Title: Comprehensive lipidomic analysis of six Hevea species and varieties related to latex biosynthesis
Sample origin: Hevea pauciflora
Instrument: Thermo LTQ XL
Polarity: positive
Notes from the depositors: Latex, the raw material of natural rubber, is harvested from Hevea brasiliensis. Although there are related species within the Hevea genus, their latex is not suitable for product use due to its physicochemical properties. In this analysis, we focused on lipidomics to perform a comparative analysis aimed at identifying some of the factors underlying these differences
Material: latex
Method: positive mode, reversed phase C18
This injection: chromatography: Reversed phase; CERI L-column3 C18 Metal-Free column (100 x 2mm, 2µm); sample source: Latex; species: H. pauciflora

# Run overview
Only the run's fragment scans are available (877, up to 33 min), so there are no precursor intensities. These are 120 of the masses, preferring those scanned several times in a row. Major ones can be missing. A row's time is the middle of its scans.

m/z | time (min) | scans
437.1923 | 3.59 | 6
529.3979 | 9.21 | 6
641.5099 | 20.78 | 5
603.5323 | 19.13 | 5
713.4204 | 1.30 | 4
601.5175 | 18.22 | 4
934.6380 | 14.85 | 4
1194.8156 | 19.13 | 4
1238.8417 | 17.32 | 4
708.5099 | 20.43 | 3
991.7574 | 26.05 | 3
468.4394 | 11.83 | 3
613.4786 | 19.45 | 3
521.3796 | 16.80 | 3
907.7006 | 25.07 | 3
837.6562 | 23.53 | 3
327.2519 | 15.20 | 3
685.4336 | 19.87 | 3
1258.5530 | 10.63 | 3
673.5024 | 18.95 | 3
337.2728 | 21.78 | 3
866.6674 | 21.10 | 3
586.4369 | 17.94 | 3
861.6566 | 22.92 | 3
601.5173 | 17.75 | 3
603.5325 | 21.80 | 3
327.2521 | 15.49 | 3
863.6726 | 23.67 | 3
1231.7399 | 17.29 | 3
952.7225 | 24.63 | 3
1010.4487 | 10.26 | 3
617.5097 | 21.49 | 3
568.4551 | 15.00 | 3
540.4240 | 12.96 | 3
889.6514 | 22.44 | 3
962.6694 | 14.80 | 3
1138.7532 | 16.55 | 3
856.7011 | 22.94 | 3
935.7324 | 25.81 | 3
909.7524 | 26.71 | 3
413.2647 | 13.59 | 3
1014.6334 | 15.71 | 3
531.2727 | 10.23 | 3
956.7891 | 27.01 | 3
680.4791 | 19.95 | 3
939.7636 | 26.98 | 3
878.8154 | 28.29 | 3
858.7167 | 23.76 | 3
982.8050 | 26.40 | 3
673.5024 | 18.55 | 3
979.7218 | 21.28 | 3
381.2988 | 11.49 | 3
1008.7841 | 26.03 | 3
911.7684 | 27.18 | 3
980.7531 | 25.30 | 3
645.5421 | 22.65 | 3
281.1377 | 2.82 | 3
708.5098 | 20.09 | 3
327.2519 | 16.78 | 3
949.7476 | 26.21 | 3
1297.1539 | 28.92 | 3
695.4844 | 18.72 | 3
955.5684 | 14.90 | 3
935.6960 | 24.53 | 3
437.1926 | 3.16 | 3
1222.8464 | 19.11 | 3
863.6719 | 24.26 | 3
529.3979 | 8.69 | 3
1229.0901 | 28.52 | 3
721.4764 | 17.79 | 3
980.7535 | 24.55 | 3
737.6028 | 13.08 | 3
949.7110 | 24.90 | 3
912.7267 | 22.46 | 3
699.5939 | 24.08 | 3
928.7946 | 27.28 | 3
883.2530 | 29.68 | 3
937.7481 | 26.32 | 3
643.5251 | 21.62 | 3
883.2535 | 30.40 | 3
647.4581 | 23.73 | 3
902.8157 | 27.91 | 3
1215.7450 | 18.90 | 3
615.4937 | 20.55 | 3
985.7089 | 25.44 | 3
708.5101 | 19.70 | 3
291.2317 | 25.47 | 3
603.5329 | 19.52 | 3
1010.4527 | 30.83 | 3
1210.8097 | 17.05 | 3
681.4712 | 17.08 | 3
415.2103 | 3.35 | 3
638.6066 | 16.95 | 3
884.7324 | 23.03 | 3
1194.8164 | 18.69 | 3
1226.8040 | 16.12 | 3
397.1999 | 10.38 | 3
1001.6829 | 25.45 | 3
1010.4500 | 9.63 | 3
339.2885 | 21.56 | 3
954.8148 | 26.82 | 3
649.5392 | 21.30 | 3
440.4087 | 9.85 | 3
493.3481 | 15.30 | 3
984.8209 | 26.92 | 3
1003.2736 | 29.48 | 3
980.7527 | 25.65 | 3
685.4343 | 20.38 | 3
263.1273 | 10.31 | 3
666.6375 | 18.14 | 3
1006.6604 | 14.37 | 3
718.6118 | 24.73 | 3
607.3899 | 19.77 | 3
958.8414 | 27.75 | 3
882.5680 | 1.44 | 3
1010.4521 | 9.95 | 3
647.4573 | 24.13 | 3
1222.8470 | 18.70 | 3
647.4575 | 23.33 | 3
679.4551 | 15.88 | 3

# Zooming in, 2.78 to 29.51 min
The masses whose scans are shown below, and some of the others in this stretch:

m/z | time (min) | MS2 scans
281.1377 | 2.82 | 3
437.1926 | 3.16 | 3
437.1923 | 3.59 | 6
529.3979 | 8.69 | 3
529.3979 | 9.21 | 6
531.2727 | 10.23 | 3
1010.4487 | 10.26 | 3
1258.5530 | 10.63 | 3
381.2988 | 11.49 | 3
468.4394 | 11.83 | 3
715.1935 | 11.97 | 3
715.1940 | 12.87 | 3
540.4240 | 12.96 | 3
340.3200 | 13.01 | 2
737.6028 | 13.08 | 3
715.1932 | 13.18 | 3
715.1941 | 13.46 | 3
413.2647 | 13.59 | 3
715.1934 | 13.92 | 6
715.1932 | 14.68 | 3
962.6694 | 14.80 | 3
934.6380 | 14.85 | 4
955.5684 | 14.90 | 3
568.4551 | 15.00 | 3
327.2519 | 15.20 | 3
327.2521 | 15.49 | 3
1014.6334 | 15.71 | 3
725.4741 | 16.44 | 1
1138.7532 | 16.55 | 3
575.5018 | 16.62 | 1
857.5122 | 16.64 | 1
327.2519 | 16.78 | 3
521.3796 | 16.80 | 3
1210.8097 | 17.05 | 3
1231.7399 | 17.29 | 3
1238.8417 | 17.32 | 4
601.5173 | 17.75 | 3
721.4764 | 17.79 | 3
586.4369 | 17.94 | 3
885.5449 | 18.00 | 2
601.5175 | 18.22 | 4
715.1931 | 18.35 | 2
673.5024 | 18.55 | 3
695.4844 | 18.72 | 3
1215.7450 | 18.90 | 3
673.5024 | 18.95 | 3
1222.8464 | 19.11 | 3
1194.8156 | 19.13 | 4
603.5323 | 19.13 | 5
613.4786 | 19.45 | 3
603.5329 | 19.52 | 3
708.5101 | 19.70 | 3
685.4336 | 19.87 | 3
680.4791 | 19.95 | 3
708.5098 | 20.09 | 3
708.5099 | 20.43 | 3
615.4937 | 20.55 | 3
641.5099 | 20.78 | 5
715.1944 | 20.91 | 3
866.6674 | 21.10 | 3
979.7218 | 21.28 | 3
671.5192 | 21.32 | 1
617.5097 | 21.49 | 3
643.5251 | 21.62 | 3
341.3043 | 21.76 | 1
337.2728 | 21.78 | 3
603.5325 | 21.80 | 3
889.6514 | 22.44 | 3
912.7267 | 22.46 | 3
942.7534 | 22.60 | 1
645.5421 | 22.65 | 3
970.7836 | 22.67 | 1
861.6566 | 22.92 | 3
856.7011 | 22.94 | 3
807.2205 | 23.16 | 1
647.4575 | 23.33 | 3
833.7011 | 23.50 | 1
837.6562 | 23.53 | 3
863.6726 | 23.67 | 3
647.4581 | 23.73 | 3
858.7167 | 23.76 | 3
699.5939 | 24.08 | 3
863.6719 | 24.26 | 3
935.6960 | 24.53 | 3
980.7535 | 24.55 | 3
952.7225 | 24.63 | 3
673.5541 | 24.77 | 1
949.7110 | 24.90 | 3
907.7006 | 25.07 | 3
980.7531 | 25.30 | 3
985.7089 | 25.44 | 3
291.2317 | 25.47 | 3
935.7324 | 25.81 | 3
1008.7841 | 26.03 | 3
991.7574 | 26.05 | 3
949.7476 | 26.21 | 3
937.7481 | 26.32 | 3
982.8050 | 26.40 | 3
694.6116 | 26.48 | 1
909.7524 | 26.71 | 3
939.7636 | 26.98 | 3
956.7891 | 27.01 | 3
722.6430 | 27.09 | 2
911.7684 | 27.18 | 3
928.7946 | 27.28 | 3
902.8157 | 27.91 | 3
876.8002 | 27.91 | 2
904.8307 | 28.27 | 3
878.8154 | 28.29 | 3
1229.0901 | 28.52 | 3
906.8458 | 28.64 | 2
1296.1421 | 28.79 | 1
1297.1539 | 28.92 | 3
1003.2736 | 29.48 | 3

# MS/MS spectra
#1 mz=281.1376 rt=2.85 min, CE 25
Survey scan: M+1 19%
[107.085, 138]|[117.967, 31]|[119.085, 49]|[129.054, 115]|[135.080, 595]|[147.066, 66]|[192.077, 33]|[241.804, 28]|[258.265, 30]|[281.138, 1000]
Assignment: The ion is C15H21O5+.
Chance of each structure for C15H22O6 [M+H-H2O]+:
- Cc1ccc(C2OC(CO)C(O)C(C(O)CO)O2)cc1C, p=10%
- Cc1ccc(C2OCC(O)C(C(O)C(O)CO)O2)cc1C, p=5%
- other, p=85%
Peaks:
- 107.085: C8H11+
- 119.085: C9H11+
- 129.054: C6H9O3+
- 135.080: C9H11O+
- 281.138: C15H21O5+ precursor

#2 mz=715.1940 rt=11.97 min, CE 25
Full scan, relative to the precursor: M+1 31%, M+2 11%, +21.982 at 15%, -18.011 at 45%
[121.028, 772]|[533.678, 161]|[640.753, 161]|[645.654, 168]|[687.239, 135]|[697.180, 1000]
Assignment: Neutral losses: H2O to 697.180. Candidate ion formulas, none certain: C45H31O9+, score 0.63. The first would be C45H30O9 as [M+H]+. If C45H31O9+: fragment formulas: 697.180 C45H29O8+, 121.028 C7H5O2+. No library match.

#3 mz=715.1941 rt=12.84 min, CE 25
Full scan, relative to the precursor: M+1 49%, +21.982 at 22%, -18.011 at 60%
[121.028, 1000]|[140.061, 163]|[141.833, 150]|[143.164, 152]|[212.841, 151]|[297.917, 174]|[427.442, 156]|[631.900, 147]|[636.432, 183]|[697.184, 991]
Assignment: No confident formula. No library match.

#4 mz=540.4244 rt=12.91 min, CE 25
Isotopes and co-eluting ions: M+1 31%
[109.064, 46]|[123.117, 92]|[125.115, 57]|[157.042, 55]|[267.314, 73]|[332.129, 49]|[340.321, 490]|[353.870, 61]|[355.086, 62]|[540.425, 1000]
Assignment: Ion formula probably C31H58NO6+.

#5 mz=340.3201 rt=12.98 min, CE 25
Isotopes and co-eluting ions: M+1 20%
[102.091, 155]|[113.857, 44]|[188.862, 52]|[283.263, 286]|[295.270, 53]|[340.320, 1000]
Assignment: The ion is C21H42NO2+. A better scan would help confirm this.

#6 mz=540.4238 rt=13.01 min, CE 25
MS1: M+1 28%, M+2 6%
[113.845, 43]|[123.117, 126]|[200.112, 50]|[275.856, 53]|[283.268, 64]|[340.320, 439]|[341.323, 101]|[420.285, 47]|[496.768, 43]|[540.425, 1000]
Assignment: Ion formula probably C31H58NO6+. A better scan would help confirm this.

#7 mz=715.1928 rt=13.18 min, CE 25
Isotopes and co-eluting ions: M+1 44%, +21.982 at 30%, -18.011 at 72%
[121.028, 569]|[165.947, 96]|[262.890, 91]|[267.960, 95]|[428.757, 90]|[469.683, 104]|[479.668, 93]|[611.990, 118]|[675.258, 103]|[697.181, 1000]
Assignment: Neutral losses: H2O to 697.181. Candidate ion formulas, none certain: C39H36ClO11+, score 0.10. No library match.

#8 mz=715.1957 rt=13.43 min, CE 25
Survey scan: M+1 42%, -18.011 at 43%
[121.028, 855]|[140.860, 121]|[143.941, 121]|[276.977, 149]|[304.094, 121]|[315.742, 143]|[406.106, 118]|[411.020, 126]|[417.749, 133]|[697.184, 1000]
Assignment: Best formula C31H36F2N2O13S as [M+H]+; not identified further.
Peaks:
- 406.106: C23H17FNO5+
- 411.020: C13H15O13S+
- 697.184: C31H35F2N2O12S+ (loss of H2O)

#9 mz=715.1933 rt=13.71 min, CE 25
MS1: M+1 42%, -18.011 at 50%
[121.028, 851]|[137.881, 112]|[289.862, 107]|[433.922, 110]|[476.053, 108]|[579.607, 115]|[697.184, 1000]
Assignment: Candidate ion formulas, none certain: C28H40KN2O17+, score 0.38. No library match.

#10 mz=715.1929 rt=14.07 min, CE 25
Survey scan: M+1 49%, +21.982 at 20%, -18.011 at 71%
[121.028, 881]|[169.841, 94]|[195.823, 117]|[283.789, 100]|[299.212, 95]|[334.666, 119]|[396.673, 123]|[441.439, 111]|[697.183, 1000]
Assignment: Candidate ion formulas, none certain: C28H40KN2O17+, score 0.09. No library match.

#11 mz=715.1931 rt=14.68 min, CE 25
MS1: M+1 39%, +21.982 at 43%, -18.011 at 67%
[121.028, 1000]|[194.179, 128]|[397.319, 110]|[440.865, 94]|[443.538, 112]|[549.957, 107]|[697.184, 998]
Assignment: Candidate ion formulas, none certain: C45H31O9+, score 0.18. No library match.

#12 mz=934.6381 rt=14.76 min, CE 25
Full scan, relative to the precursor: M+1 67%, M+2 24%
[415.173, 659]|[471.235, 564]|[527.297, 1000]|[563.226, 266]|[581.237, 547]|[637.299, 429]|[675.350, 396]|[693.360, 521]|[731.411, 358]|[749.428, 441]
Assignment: [M+NH4]+ of C56H84O10; best candidate, uncertain: CC(C)(C)c1cc(CCC(=O)OCC(CO)(COC(=O)CCc2cc(C(C)(C)C)c(O)c(C(C)(C)C)c2)COC(=O)CCc2cc(C(C)(C)C)c(O)c(C(C)(C)C)c2)cc(C(C)(C)C)c1O.
Chance of each structure for C56H84O10 [M+NH4]+:
- CC(C)(C)c1cc(CCC(=O)OCC(CO)(COC(=O)CCc2cc(C(C)(C)C)c(O)c(C(C)(C)C)c2)COC(=O)CCc2cc(C(C)(C)C)c(O)c(C(C)(C)C)c2)cc(C(C)(C)C)c1O, p=66%
- other, p=34%
Peaks:
- 415.173: C23H27O7+
- 471.235: C27H35O7+
- 527.297: C31H43O7+
- 581.237: C32H37O10+
- 637.299: C36H45O10+
- 693.360: C40H53O10+

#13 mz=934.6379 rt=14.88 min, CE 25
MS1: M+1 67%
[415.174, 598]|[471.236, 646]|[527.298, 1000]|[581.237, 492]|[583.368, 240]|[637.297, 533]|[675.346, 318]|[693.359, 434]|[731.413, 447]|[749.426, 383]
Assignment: Ion formula probably C56H88NO10+.
Peaks:
- 415.174: C23H27O7+
- 471.236: C27H35O7+
- 527.298: C31H43O7+
- 583.368: C31H53NO9+•
- 637.297: C36H45O10+
- 693.359: C40H53O10+

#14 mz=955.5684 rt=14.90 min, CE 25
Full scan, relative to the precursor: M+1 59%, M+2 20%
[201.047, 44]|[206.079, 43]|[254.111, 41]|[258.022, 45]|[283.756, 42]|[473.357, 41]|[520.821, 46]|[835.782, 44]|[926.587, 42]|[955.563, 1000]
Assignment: Elutes with scan 12, and the two masses fit one molecule, C56H84O10, as [M+NH4]+ there and [M+K]+ here. The ion is then C56H84KO10+.

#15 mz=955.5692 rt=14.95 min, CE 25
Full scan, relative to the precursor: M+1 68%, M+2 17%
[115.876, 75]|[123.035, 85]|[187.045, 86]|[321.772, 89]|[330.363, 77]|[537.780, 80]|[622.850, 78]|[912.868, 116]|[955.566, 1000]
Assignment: Elutes with scan 12, and together they fit one molecule, C56H84O10, as [M+NH4]+ there and [M+K]+ here. So this ion is probably C56H84KO10+.

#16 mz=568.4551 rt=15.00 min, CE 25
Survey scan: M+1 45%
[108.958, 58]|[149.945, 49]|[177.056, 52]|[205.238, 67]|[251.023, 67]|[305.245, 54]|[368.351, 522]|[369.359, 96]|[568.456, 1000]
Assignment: C33H62NO6+; most likely C33H61NO6 as [M+H]+. No structure assigned. A better scan would help confirm this.
Chance of each structure for C33H61NO6 [M+H]+:
- CCCCCCCCCCCCCCCCCC(=O)OCCN1C(C)(C)CC(OC(=O)CCC(=O)O)CC1(C)C (in silico), p=15%
- other, p=85%
Peaks:
- 368.351: C23H46NO2+
- 568.456: C33H62NO6+ precursor

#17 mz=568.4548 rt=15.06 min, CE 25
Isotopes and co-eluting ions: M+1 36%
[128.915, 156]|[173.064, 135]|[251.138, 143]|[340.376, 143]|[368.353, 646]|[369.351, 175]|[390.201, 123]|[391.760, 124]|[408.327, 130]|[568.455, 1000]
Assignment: Ion formula probably C33H62NO6+. A better scan would help confirm this.

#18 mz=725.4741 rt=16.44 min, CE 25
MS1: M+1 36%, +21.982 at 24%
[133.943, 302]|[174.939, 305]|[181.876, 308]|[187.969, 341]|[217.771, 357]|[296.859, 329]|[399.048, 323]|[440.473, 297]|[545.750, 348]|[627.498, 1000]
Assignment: Ion formula probably C40H70O9P+. Some main peaks are unassigned, so the spectrum may be mixed.

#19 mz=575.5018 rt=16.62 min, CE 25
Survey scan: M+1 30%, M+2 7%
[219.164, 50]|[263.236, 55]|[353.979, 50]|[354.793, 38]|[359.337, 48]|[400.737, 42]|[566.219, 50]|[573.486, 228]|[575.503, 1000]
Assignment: Ion formula probably C37H67O4+.

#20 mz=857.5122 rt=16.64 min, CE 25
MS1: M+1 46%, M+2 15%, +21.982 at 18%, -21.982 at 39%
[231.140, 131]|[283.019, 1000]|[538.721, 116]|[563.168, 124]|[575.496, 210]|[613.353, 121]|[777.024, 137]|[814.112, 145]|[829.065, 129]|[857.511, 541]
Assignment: The ion is C43H79NaO13P+. A better scan would help confirm this.

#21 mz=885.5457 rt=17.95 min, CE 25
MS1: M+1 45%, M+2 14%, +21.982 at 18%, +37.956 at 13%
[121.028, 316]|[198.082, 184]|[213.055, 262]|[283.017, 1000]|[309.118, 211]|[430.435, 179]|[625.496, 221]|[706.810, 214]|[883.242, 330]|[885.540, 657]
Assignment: Ion formula probably C45H83NaO13P+. A better scan would help confirm this.

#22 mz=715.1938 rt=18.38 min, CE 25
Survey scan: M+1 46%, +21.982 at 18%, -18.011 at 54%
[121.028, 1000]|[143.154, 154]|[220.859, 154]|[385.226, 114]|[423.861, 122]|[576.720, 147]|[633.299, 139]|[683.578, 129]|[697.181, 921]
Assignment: Neutral losses: H2O to 697.181. No confident formula. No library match.

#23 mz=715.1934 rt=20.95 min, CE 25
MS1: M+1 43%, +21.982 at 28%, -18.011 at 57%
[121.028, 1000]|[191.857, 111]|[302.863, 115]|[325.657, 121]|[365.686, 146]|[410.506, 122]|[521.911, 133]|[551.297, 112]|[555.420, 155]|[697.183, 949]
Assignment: Candidate ion formulas, none certain: C45H31O9+, score 0.23. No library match.

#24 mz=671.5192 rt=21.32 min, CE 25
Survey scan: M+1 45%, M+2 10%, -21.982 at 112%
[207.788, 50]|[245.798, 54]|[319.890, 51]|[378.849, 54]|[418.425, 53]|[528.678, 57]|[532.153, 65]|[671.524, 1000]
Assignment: Reads as inorganic or metal-containing ion.

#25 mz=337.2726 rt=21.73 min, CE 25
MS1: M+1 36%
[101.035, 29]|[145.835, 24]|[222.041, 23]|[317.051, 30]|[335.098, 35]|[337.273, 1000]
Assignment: Ion formula probably C21H37O3+. Possibly formed in the source.

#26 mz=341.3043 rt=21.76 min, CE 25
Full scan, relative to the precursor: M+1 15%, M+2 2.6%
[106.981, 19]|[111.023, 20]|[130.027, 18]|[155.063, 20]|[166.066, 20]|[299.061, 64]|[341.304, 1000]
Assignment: Ion formula probably C21H41O3+. Possibly formed in the source.

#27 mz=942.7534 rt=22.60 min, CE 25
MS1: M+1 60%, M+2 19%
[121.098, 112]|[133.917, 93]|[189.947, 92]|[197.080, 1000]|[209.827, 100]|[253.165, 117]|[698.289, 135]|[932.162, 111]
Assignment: Ion formula probably C61H100NO6+.
Peaks:
- 197.080: C10H13O4+
- 253.165: C14H23NO3+•

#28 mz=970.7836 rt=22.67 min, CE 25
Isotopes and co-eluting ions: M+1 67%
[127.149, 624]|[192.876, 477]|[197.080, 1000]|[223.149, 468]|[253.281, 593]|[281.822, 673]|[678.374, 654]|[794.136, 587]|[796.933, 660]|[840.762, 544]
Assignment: Ion formula probably C63H104NO6+.

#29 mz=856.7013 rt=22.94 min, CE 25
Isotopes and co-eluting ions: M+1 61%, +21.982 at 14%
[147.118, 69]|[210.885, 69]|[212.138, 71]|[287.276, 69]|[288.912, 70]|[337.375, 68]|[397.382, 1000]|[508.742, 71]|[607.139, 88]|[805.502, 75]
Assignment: CCCCCC=CCC=CCCCCCCCC(=O)OCC1OC(OC2CCC3(C)C(=CCC4C3CCC3(C)C(C(C)CCC(CC)C(C)C)CCC43)C2)C(O)C(O)C1O or a close isomer (C53H90O7, [M+NH4]+). Likely class: Steroids and steroid derivatives.
Chance of each structure for C53H90O7 [M+NH4]+:
- CCCCCC=CCC=CCCCCCCCC(=O)OCC1OC(OC2CCC3(C)C(=CCC4C3CCC3(C)C(C(C)CCC(CC)C(C)C)CCC43)C2)C(O)C(O)C1O, p=36%
- CCCCCCC=CCC=CCCCCCCC(=O)OCC1OC(OC2CCC3(C)C(=CCC4C3CCC3(C)C(C(C)CCC(CC)C(C)C)CCC43)C2)C(O)C(O)C1O, p=12%
- CCCCCCC=CCC=CCCCCCCCC(=O)OCC1OC(OC2CCC3(C)C(=CCC4C3CCC3(C)C(C(C)CCC(C)C(C)C)CCC43)C2)C(O)C(O)C1O, p=11%
- CCCCCCCCCC=CCCCCCCCC(=O)OCC1OC(OC2CCC3(C)C(=CCC4C3CCC3(C)C(C(C)C=CC(C)C(C)C)CCC43)C2)C(O)C(O)C1O, p=8%
- CCCCCC=CCC=CCCCCCCCC(=O)OC1C(O)C(CO)OC(OC2CCC3(C)C(=CCC4C3CCC3(C)C(C(C)CCC(CC)C(C)C)CCC43)C2)C1O, p=4%
- other, p=29%
Peaks:
- 397.382: C29H49+

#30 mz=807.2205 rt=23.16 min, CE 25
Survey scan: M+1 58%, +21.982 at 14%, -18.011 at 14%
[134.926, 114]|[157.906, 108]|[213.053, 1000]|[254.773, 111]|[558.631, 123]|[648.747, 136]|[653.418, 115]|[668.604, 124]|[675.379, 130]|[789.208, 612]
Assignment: Neutral losses: H2O to 789.208. No confident formula. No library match.

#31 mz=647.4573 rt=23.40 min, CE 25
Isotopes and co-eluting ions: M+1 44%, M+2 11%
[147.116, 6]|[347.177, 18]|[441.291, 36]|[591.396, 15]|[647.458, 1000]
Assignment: C42H64O3P+; most likely C42H63O3P as [M+H]+. No structure assigned. Likely class: Benzene and substituted derivatives.
Chance of each structure for C42H63O3P [M+H]+:
- Irgafos 168, CC(C)(C)c1ccc(OP(Oc2ccc(C(C)(C)C)cc2C(C)(C)C)Oc2ccc(C(C)(C)C)cc2C(C)(C)C)c(C(C)(C)C)c1, p=26%
- tris(3,5-ditert-butylphenyl) phosphite, CC(C)(C)c1cc(OP(Oc2cc(C(C)(C)C)cc(C(C)(C)C)c2)Oc2cc(C(C)(C)C)cc(C(C)(C)C)c2)cc(C(C)(C)C)c1, p=3%
- other, p=71%
Peaks:
- 147.116: C11H15+
- 347.177: C27H23+
- 647.458: C42H64O3P+ precursor

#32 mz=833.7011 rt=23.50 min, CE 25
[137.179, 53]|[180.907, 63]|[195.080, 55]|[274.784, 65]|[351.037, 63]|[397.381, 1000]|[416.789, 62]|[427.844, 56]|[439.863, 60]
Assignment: [M+NH4]+ of C51H90O7; a weak lead is Sitoindoside I, CCCCCCCCCCCCCCCC(=O)OCC1OC(OC2CCC3(C)C(=CCC4C3CCC3(C)C(C(C)CCC(CC)C(C)C)CCC43)C2)C(O)C(O)C1O or something close to it. What was isolated is the M+1 isotope of that ion.

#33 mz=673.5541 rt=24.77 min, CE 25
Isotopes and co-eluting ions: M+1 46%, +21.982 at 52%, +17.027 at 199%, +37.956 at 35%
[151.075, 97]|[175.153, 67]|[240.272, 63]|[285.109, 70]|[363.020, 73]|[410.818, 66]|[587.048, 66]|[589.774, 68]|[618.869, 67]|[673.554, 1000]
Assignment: Ion formula probably C46H73O3+. Another ion of the same compound would help confirm this.

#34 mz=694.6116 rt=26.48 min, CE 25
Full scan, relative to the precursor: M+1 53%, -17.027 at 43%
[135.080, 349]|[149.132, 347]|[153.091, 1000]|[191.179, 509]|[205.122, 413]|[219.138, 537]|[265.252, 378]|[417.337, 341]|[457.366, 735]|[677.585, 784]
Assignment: C46H80NO3+; most likely C46H76O3 as [M+NH4]+. No structure assigned. Likely class: Prenol lipids.
Chance of each structure for C46H76O3 [M+NH4]+:
- CCCCCCCCCCCCCCCCCC(=O)Oc1cc2c(c(C)c1C)OC(C)(CCC=C(C)CCC=C(C)CCC=C(C)C)CC2 (in silico), p=11%
- other, p=89%
Peaks:
- 135.080: C9H11O+
- 149.132: C11H17+
- 153.091: C9H13O2+
- 191.179: C14H23+
- 205.122: C13H17O2+
- 265.252: C18H33O+
- 457.366: C30H49O3+
- 677.585: C46H77O3+ (loss of NH3)

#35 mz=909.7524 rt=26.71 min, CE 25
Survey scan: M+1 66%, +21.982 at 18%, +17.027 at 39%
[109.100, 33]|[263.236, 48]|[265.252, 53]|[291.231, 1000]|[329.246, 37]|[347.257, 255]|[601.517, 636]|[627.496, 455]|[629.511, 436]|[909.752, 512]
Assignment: C58H101O7+; most likely C58H100O7 as [M+H]+. No structure assigned. Likely class: Glycerolipids.
Chance of each structure for C58H100O7 [M+H]+:
- CCCCCC=CCC=CCCCCCCCC(=O)OC(COC(=O)CCCCCCCC=CCCCCCCCC)COC(=O)CCCCCCCCc1oc(CCCCC)cc1C (in silico), p=17%
- other, p=83%
Peaks:
- 263.236: C18H31O+
- 265.252: C18H33O+
- 291.231: C19H31O2+
- 347.257: C22H35O3+
- 601.517: C39H69O4+
- 627.496: C40H67O5+
- 629.511: C40H69O5+
- 909.752: C58H101O7+ precursor

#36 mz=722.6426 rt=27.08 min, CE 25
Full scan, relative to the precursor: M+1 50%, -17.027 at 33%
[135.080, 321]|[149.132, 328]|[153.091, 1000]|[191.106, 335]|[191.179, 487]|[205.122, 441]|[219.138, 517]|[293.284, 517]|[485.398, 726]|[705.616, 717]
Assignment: C48H84NO3+; most likely C48H80O3 as [M+NH4]+. No structure assigned.
Peaks:
- 135.080: C9H11O+
- 149.132: C11H17+
- 153.091: C9H13O2+
- 191.106: C12H15O2+
- 191.179: C14H23+
- 205.122: C13H17O2+
- 705.616: C48H81O3+ (loss of NH3)

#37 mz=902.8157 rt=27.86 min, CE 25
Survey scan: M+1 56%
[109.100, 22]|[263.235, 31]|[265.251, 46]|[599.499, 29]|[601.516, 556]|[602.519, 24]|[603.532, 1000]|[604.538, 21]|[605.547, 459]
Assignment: [M+NH4]+ of TG 54:3, C57H104O6 (rule-based lipid annotation).
Peaks:
- 265.251: C18H33O+
- 601.516: C39H69O4+
- 603.532: C39H71O4+
- 605.547: C39H73O4+

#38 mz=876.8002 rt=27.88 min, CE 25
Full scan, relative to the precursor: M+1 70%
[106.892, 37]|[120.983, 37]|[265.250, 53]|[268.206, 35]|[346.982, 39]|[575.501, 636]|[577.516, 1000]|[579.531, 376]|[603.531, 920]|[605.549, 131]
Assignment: [M+NH4]+ of TG 52:2, C55H102O6 (rule-based lipid annotation). Only the total of carbons and double bonds is known.
Peaks:
- 575.501: C37H67O4+
- 577.516: C37H69O4+
- 579.531: C37H71O4+
- 603.531: C39H71O4+
- 605.549: C39H73O4+

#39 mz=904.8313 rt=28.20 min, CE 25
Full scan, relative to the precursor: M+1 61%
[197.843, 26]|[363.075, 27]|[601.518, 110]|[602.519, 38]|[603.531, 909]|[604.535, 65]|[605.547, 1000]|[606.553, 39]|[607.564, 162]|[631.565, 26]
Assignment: [M+NH4]+ of TG 54:2, C57H106O6 (rule-based lipid annotation).
Peaks:
- 603.531: C39H71O4+
- 605.547: C39H73O4+
- 607.564: C39H75O4+

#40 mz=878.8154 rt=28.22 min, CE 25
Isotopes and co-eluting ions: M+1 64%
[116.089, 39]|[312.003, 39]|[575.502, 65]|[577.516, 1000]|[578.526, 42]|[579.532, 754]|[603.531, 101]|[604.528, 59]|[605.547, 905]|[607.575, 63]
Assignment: [M+NH4]+ of TG 52:1, C55H104O6 (rule-based lipid annotation). Sum composition; the individual chains are not resolved.
Peaks:
- 577.516: C37H69O4+
- 579.532: C37H71O4+
- 605.547: C39H73O4+

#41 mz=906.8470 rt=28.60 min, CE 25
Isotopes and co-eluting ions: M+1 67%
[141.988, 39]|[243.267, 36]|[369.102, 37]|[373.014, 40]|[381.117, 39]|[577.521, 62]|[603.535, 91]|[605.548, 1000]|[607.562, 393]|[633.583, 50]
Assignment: Level 3: TG 54:1 | C57H108O6 | [M+NH4]+. Only the total of carbons and double bonds is known.
Peaks:
- 605.548: C39H73O4+
- 607.562: C39H75O4+

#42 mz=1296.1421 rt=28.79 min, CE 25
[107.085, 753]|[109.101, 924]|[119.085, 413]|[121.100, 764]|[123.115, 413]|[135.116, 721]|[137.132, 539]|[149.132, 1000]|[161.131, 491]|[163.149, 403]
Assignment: No confident formula. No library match.

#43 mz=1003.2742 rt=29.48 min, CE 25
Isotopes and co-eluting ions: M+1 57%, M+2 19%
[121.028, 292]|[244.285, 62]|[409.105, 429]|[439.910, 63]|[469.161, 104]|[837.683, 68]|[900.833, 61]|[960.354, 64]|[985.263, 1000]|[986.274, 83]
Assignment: Neutral losses: H2O to 985.263. No confident formula. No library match.

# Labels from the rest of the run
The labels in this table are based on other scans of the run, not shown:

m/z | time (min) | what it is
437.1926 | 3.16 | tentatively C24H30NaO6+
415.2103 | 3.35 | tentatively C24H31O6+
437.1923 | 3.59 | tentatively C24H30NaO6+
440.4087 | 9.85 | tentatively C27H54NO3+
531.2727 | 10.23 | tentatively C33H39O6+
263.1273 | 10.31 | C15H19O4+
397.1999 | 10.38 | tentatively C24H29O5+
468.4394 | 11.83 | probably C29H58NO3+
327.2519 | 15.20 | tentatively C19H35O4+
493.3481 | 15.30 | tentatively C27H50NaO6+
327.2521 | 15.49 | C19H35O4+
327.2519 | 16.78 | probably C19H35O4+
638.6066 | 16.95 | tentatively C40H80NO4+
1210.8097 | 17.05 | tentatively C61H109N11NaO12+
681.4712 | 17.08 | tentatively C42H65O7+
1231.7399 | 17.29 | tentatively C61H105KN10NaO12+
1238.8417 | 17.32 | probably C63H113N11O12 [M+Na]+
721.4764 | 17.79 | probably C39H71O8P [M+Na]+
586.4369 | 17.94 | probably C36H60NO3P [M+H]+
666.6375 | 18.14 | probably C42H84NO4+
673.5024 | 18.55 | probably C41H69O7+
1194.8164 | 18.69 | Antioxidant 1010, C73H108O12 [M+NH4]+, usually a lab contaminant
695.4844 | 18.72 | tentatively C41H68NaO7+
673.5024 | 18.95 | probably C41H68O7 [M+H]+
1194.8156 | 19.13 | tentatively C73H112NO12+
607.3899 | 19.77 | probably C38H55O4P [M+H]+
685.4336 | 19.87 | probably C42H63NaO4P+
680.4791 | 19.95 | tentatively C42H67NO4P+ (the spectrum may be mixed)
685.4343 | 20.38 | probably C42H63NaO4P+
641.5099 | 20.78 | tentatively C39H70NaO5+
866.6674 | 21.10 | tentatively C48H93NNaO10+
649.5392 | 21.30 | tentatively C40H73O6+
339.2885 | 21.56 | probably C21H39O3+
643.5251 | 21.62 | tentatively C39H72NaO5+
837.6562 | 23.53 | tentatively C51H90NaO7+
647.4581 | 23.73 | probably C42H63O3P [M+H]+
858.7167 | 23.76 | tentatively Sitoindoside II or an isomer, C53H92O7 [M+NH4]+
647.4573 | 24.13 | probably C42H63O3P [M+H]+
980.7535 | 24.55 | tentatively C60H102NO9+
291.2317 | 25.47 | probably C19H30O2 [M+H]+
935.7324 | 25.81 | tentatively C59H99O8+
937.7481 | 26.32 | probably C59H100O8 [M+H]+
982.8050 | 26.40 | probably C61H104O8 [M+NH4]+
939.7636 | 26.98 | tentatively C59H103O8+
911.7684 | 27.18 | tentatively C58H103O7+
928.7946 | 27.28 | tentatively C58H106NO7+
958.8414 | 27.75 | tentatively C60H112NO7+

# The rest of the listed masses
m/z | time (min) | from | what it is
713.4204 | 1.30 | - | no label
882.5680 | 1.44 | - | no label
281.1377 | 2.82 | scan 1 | C15H21O5+
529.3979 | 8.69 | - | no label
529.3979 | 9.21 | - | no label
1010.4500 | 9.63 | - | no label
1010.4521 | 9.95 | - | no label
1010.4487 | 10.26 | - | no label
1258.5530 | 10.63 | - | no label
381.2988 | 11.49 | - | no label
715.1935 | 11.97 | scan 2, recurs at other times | no label (perhaps background, or a peak's tail)
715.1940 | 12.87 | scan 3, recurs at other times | no label (perhaps background, or a peak's tail)
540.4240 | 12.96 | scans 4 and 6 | tentatively C31H58NO6+
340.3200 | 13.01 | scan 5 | probably C21H42NO2+
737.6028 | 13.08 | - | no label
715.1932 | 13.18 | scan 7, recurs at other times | no label (perhaps background, or a peak's tail)
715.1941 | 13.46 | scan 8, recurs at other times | probably C31H36F2N2O13S [M+H]+ (perhaps background, or a peak's tail)
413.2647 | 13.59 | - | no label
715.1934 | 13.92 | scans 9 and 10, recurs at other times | no label (perhaps background, or a peak's tail)
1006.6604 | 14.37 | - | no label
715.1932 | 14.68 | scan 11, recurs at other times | no label (perhaps background, or a peak's tail)
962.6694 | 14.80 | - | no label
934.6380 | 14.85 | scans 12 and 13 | tentatively CC(C)(C)c1cc(CCC(=O)OCC(CO)(COC(=O)CCc2cc(C(C)(C)C)c(O)c(C(C)(C)C)c2)COC(=O)CCc2cc(C(C)(C)C)c(O)c(C(C)(C)C)c2)cc(C(C)(C)C)c1O, C56H84O10 [M+NH4]+, usually a lab contaminant
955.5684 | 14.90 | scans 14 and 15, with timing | probably [M+K]+ of the molecule that gives 934.6380 (C56H84O10), usually a lab contaminant
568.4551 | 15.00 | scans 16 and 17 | probably C33H61NO6 [M+H]+
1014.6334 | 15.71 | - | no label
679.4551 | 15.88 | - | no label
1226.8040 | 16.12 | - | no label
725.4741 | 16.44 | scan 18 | tentatively C40H70O9P+ (the spectrum may be mixed)
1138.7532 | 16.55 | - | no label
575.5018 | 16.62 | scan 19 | tentatively C37H67O4+
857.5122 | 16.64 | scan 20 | probably C43H79NaO13P+
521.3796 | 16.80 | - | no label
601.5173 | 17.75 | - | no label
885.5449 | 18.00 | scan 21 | tentatively C45H83NaO13P+
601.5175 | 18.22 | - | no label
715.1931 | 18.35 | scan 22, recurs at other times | no label (perhaps background, or a peak's tail)
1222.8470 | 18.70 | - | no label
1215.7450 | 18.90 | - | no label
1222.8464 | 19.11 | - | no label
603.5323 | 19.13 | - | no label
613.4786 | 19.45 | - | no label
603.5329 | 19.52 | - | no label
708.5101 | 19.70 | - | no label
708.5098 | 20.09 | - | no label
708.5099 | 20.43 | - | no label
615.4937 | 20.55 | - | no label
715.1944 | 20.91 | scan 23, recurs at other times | no label (perhaps background, or a peak's tail)
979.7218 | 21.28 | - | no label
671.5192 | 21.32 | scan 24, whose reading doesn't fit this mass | no label
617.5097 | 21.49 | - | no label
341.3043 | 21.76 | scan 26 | tentatively C21H41O3+
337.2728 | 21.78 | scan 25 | tentatively C21H37O3+
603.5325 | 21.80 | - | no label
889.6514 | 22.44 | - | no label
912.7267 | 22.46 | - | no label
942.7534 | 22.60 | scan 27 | tentatively C61H100NO6+
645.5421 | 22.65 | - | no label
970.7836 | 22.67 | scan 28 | tentatively C63H104NO6+
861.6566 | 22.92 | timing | probably [M+Na]+ of the molecule that gives 856.7011 (C53H90O7)
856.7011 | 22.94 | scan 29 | CCCCCC=CCC=CCCCCCCCC(=O)OCC1OC(OC2CCC3(C)C(=CCC4C3CCC3(C)C(C(C)CCC(CC)C(C)C)CCC43)C2)C(O)C(O)C1O or an isomer, C53H90O7 [M+NH4]+
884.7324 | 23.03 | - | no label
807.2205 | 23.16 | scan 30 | no label
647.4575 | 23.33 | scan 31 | probably C42H63O3P [M+H]+
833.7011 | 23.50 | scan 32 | perhaps an isotope peak of C51H94NO7+
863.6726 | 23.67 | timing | probably [M+Na]+ of the molecule that gives 858.7167 (tentatively Sitoindoside II or an isomer)
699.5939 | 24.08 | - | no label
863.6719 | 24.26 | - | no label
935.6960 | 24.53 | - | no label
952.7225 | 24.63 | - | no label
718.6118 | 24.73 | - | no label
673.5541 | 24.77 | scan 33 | tentatively C46H73O3+
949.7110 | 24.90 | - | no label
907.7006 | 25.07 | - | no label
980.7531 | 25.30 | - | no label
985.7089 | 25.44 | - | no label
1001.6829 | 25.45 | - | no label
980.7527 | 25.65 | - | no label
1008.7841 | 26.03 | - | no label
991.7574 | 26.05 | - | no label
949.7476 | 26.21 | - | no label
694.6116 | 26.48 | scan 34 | probably C46H76O3 [M+NH4]+
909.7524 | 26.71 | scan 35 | probably C58H100O7 [M+H]+
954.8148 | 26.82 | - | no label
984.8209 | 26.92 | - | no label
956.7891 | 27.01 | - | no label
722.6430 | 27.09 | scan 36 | probably C48H80O3 [M+NH4]+
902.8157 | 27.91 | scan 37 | TG 54:3, C57H104O6 [M+NH4]+
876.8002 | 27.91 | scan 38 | TG 52:2, C55H102O6 [M+NH4]+
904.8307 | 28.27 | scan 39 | TG 54:2, C57H106O6 [M+NH4]+
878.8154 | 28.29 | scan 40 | TG 52:1, C55H104O6 [M+NH4]+
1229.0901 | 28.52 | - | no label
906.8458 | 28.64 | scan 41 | TG 54:1, C57H108O6 [M+NH4]+
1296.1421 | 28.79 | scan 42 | no label
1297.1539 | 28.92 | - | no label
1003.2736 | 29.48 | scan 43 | no label
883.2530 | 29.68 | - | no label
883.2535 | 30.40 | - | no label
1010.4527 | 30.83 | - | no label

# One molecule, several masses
- At 14.85 min, 2 masses probably come from one molecule, tentatively CC(C)(C)c1cc(CCC(=O)OCC(CO)(COC(=O)CCc2cc(C(C)(C)C)c(O)c(C(C)(C)C)c2)COC(=O)CCc2cc(C(C)(C)C)c(O)c(C(C)(C)C)c2)cc(C(C)(C)C)c1O (C56H84O10), usually a lab contaminant: 934.6380 [M+NH4]+ and 955.5684 [M+K]+.
- At 22.94 min, 2 masses probably come from one molecule, CCCCCC=CCC=CCCCCCCCC(=O)OCC1OC(OC2CCC3(C)C(=CCC4C3CCC3(C)C(C(C)CCC(CC)C(C)C)CCC43)C2)C(O)C(O)C1O or an isomer (C53H90O7): 856.7011 [M+NH4]+ and 861.6566 [M+Na]+.
- At 23.76 min, 2 masses probably come from one molecule, tentatively Sitoindoside II or an isomer (C53H92O7): 858.7167 [M+NH4]+ and 863.6726 [M+Na]+.